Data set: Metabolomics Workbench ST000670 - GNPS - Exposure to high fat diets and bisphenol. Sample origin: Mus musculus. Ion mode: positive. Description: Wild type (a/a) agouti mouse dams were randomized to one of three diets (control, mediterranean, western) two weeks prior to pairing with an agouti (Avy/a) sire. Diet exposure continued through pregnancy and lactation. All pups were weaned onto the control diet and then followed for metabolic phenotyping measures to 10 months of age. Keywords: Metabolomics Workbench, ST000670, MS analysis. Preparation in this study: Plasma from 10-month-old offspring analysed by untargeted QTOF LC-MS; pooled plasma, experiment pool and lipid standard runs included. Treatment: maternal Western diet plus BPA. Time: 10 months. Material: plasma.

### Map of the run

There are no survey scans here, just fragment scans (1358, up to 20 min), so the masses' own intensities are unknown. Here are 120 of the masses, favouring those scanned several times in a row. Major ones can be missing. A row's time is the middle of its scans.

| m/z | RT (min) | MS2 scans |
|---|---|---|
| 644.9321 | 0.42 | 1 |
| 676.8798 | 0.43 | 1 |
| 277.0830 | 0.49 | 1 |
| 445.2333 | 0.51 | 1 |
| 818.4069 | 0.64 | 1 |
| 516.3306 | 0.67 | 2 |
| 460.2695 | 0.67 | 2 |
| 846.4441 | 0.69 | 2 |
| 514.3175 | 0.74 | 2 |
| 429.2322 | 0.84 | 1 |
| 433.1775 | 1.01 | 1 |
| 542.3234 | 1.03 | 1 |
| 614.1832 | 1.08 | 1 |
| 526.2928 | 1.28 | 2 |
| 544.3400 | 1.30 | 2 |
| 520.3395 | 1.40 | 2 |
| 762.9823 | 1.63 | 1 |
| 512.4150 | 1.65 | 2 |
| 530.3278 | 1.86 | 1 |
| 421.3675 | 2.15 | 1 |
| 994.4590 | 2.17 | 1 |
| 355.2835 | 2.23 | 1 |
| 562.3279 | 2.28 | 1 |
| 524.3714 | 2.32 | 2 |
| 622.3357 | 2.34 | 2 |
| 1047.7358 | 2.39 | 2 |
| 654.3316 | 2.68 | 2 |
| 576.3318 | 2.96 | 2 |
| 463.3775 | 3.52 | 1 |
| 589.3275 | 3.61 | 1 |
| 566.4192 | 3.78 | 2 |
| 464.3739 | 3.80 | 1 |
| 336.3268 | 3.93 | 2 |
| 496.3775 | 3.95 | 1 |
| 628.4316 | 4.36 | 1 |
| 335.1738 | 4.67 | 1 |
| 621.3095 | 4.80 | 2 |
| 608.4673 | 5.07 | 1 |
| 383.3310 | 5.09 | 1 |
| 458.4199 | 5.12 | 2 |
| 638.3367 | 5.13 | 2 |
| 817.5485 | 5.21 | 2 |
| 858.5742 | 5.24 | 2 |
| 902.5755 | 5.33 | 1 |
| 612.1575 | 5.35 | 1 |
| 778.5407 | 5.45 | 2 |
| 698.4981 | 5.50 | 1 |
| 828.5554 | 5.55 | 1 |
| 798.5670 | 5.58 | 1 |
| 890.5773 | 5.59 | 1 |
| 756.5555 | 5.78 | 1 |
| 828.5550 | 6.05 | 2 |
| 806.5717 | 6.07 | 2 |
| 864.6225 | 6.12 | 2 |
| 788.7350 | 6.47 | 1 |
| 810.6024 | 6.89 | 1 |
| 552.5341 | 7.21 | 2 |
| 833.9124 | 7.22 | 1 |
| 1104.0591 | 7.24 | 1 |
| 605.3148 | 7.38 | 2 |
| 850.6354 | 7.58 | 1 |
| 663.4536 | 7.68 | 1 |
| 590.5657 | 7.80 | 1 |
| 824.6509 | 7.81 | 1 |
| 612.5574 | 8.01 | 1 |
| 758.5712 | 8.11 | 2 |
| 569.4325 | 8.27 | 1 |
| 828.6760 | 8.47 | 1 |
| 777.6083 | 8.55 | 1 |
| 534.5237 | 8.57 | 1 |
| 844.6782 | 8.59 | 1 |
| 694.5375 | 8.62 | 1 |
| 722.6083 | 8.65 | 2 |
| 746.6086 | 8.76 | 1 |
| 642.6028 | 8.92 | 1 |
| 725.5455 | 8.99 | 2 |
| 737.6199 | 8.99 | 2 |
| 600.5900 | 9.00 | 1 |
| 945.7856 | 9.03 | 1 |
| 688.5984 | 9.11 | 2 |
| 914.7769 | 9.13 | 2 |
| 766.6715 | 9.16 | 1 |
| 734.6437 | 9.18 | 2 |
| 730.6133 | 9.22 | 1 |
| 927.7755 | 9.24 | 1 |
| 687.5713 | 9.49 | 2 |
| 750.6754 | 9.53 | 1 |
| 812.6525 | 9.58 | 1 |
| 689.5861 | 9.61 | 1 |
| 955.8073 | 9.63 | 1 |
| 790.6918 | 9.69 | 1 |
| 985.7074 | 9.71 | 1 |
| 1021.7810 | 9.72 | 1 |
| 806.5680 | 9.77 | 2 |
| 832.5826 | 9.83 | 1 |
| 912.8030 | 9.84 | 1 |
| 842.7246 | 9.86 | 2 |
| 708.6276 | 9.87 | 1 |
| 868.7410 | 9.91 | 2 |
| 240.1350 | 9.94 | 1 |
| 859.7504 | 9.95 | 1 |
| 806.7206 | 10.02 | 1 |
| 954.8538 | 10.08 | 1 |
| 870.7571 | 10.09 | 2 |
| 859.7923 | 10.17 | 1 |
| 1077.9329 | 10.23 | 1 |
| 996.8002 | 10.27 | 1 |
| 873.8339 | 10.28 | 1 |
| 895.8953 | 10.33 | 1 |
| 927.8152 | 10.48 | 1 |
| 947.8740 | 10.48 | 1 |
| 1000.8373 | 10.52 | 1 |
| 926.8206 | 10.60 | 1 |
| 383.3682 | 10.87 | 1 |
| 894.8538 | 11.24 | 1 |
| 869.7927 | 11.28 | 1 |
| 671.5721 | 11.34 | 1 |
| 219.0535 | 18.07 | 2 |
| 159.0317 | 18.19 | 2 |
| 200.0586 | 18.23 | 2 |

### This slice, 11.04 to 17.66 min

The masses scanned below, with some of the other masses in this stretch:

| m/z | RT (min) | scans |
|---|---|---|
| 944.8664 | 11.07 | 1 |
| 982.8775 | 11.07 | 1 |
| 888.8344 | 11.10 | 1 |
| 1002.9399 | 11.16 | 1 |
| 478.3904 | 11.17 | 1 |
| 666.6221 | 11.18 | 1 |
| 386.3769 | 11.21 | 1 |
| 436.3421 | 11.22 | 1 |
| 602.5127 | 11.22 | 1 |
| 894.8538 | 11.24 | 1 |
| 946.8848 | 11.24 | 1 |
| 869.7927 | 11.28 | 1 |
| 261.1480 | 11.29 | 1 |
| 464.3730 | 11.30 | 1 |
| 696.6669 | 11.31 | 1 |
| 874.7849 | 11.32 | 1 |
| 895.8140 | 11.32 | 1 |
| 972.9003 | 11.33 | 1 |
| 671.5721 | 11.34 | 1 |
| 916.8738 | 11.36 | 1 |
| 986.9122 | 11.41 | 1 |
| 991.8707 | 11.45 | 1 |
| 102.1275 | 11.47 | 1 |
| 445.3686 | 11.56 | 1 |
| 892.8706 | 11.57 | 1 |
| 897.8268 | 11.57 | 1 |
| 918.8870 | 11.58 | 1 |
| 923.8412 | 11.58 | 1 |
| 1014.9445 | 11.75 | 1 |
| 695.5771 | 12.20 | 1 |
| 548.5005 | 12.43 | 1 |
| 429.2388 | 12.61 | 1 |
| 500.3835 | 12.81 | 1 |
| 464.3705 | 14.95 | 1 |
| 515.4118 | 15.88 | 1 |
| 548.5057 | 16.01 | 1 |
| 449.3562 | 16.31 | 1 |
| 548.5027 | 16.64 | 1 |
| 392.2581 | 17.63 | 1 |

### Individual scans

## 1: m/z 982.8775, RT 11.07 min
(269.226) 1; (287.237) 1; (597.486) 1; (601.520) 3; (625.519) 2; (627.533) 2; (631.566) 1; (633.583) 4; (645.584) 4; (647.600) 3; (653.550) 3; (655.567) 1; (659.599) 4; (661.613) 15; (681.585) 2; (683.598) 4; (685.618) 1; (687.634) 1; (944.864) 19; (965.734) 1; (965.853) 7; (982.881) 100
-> Assigned ions: 965.853 C63H113O6+, 944.864 C60H114NO6+, 683.598 C45H79O4+, 661.613 C43H81O4+. Ion formula C63H116NO6+; adduct and structure open. (p = 0.99) Likely class: Glycerolipids.

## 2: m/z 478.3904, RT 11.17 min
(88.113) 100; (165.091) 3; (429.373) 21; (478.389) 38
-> Best ion formula, uncertain: C29H52NO4+. (p = 0.59)

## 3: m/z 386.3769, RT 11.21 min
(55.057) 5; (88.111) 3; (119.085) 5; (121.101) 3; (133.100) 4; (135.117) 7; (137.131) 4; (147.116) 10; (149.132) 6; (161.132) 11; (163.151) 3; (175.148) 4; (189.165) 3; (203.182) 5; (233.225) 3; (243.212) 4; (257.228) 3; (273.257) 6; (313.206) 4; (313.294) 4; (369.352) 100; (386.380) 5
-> Peaks explained: 369.352 C27H45+, 161.132 C12H17+. Ion formula C27H48N+; adduct and structure open. (p = 1.00)

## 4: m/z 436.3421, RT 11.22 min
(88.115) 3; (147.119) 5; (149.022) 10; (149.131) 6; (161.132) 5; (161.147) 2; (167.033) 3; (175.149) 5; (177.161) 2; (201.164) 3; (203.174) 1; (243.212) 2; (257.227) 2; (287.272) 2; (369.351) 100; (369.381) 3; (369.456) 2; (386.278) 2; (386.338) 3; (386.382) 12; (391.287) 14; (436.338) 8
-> Ion formula C26H46NO4+; adduct and structure open. A better scan would help confirm this. Much of the strong signal is not assigned to this ion.

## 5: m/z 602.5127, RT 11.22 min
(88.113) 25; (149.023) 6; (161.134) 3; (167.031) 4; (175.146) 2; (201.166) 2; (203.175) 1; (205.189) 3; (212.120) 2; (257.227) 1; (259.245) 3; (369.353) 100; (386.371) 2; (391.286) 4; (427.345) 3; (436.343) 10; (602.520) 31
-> Best ion formula, uncertain: C38H68NO4+. (p = 0.76)

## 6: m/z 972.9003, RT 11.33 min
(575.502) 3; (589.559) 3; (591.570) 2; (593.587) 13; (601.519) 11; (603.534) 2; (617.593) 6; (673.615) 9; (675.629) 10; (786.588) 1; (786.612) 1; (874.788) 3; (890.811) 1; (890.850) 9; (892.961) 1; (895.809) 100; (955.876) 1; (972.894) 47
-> Fragment formulas: 895.809 C59H107O5+, 601.519 C39H69O4+, 593.587 C39H77O3+. Ion C62H118NO6+, likely [M+NH4]+ of C62H114O6; structure open. (p = 0.96)

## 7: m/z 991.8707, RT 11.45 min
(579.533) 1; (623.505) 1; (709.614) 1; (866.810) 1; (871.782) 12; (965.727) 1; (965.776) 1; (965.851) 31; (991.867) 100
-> Best ion formula, uncertain: C63H116NaO6+.

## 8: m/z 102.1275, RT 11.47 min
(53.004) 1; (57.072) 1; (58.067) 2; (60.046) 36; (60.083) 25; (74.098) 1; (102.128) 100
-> Best ion formula, uncertain: C6H16N+.

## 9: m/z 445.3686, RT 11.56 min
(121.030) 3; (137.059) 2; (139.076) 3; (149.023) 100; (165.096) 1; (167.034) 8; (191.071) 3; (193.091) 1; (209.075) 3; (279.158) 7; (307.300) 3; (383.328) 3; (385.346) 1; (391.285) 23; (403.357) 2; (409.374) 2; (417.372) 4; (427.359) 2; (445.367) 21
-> Best ion formula, uncertain: C29H49O3+. (p = 0.66)

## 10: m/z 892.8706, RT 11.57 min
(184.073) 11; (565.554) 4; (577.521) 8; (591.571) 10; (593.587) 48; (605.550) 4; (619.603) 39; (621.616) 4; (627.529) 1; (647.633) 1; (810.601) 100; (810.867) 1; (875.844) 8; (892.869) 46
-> Fragments: 619.603 C41H79O3+, 593.587 C39H77O3+, 591.571 C39H75O3+. Ion formula C57H114NO5+; adduct and structure open. (p = 1.00) Likely class: Glycerolipids.

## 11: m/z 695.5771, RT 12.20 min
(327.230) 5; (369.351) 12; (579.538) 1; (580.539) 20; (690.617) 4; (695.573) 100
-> Best ion formula, uncertain: C47H76NaO2+.

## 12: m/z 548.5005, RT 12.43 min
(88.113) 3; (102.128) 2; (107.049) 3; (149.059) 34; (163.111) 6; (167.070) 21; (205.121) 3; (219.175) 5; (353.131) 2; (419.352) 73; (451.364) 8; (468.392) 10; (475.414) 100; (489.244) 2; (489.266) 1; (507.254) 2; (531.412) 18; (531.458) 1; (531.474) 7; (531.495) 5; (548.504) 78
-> Fragment formulas: 475.414 C31H55O3+, 419.352 C27H47O3+, 149.059 C9H9O2+. Likely Irganox 1076, CCCCCCCCCCCCCCCCCCOC(=O)CCc1cc(C(C)(C)C)c(O)c(C(C)(C)C)c1 or a close isomer (C35H62O3, [M+NH4]+). (p = 0.86). Likely class: Fatty Acyls.
Structure candidates for C35H62O3 [M+NH4]+, most likely first: Irganox 1076, CCCCCCCCCCCCCCCCCCOC(=O)CCc1cc(C(C)(C)C)c(O)c(C(C)(C)C)c1 38%; octadecyl 3-(2,3-ditert-butyl-4-hydroxyphenyl)propanoate, CCCCCCCCCCCCCCCCCCOC(=O)CCc1ccc(O)c(C(C)(C)C)c1C(C)(C)C 3%; other 59%

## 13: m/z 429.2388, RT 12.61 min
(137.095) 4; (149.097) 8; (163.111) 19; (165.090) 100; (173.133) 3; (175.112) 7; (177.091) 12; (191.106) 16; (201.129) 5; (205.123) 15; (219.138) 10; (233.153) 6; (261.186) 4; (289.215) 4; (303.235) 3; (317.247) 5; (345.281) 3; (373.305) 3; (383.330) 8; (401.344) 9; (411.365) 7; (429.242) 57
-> Formula candidates: C24H33N2O5+, score 0.17; C22H38O6P+, score 0.14. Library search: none.

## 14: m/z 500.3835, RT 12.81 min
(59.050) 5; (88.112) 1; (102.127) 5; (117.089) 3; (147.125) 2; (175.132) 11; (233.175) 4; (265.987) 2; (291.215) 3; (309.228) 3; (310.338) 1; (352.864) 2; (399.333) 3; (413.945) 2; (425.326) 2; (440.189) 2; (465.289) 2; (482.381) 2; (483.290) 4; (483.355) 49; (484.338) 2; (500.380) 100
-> Losses from the precursor: NH3 to 483.355. Low-mass fragments fit 102.127 C6H16N+, 59.050 C3H7O+. Formula: undetermined. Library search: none.

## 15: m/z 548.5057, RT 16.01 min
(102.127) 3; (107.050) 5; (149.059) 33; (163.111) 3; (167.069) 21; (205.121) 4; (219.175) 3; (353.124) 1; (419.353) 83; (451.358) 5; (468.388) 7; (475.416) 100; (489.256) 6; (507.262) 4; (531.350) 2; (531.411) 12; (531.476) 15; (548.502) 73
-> Losses from the precursor: NH3 to 531.476. Fragments: 531.476 C35H63O3+, 475.416 C31H55O3+, 419.353 C27H47O3+, 167.069 C9H11O3+, 149.059 C9H9O2+, 107.050 C7H7O+. Likely Irganox 1076, CCCCCCCCCCCCCCCCCCOC(=O)CCc1cc(C(C)(C)C)c(O)c(C(C)(C)C)c1 or a close isomer (C35H62O3, [M+NH4]+). (p = 0.86).
Structure candidates for C35H62O3 [M+NH4]+, most likely first: Irganox 1076, CCCCCCCCCCCCCCCCCCOC(=O)CCc1cc(C(C)(C)C)c(O)c(C(C)(C)C)c1 38%; octadecyl 3-(2,3-ditert-butyl-4-hydroxyphenyl)propanoate, CCCCCCCCCCCCCCCCCCOC(=O)CCc1ccc(O)c(C(C)(C)C)c1C(C)(C)C 3%; other 59%

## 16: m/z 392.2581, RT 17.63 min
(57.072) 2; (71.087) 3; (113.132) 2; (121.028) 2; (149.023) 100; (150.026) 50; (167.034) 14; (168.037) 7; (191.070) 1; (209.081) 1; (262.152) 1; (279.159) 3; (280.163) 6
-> Formula candidates: C18H38N3O4S+, score 0.20. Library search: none.

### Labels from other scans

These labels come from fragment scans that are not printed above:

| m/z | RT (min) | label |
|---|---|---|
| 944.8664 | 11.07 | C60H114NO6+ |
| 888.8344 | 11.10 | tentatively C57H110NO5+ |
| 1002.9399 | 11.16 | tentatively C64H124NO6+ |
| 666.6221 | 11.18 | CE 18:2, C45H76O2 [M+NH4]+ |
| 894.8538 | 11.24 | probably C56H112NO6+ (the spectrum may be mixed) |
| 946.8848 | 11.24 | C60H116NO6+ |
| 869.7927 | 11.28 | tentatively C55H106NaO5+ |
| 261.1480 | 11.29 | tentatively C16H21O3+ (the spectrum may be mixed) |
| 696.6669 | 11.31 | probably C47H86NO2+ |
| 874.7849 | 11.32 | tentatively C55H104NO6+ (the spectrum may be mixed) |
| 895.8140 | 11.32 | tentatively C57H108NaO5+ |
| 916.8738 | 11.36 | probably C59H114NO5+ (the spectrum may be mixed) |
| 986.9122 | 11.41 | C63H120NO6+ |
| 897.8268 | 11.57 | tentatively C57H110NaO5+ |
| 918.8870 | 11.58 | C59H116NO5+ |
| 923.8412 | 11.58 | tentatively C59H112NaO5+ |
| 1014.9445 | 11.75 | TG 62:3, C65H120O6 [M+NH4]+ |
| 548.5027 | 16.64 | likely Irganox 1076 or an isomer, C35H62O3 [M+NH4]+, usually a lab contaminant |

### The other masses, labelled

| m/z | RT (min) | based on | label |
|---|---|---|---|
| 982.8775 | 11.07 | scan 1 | C63H116NO6+ |
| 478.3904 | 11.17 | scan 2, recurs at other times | tentatively C29H52NO4+ (perhaps background, or a peak's tail) |
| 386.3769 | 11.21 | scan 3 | C27H48N+ |
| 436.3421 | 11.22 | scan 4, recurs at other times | probably C26H46NO4+ (the spectrum may be mixed) (perhaps background, or a peak's tail) |
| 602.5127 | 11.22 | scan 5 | tentatively C38H68NO4+ |
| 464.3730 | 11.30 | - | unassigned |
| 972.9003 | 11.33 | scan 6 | probably C62H114O6 [M+NH4]+ |
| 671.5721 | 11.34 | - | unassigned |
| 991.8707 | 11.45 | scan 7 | tentatively C63H116NaO6+ |
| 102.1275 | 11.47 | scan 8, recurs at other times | tentatively C6H16N+ (perhaps background, or a peak's tail) |
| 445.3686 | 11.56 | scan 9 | tentatively C29H49O3+ |
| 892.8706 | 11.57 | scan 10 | C57H114NO5+ |
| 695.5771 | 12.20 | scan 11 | tentatively C47H76NaO2+ |
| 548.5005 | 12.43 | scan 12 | likely Irganox 1076 or an isomer, C35H62O3 [M+NH4]+, usually a lab contaminant |
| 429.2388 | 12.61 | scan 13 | unassigned |
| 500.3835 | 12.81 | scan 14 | unassigned |
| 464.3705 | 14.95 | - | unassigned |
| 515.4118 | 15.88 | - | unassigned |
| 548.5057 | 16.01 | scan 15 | likely Irganox 1076 or an isomer, C35H62O3 [M+NH4]+, usually a lab contaminant |
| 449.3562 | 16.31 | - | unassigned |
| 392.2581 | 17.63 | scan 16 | unassigned |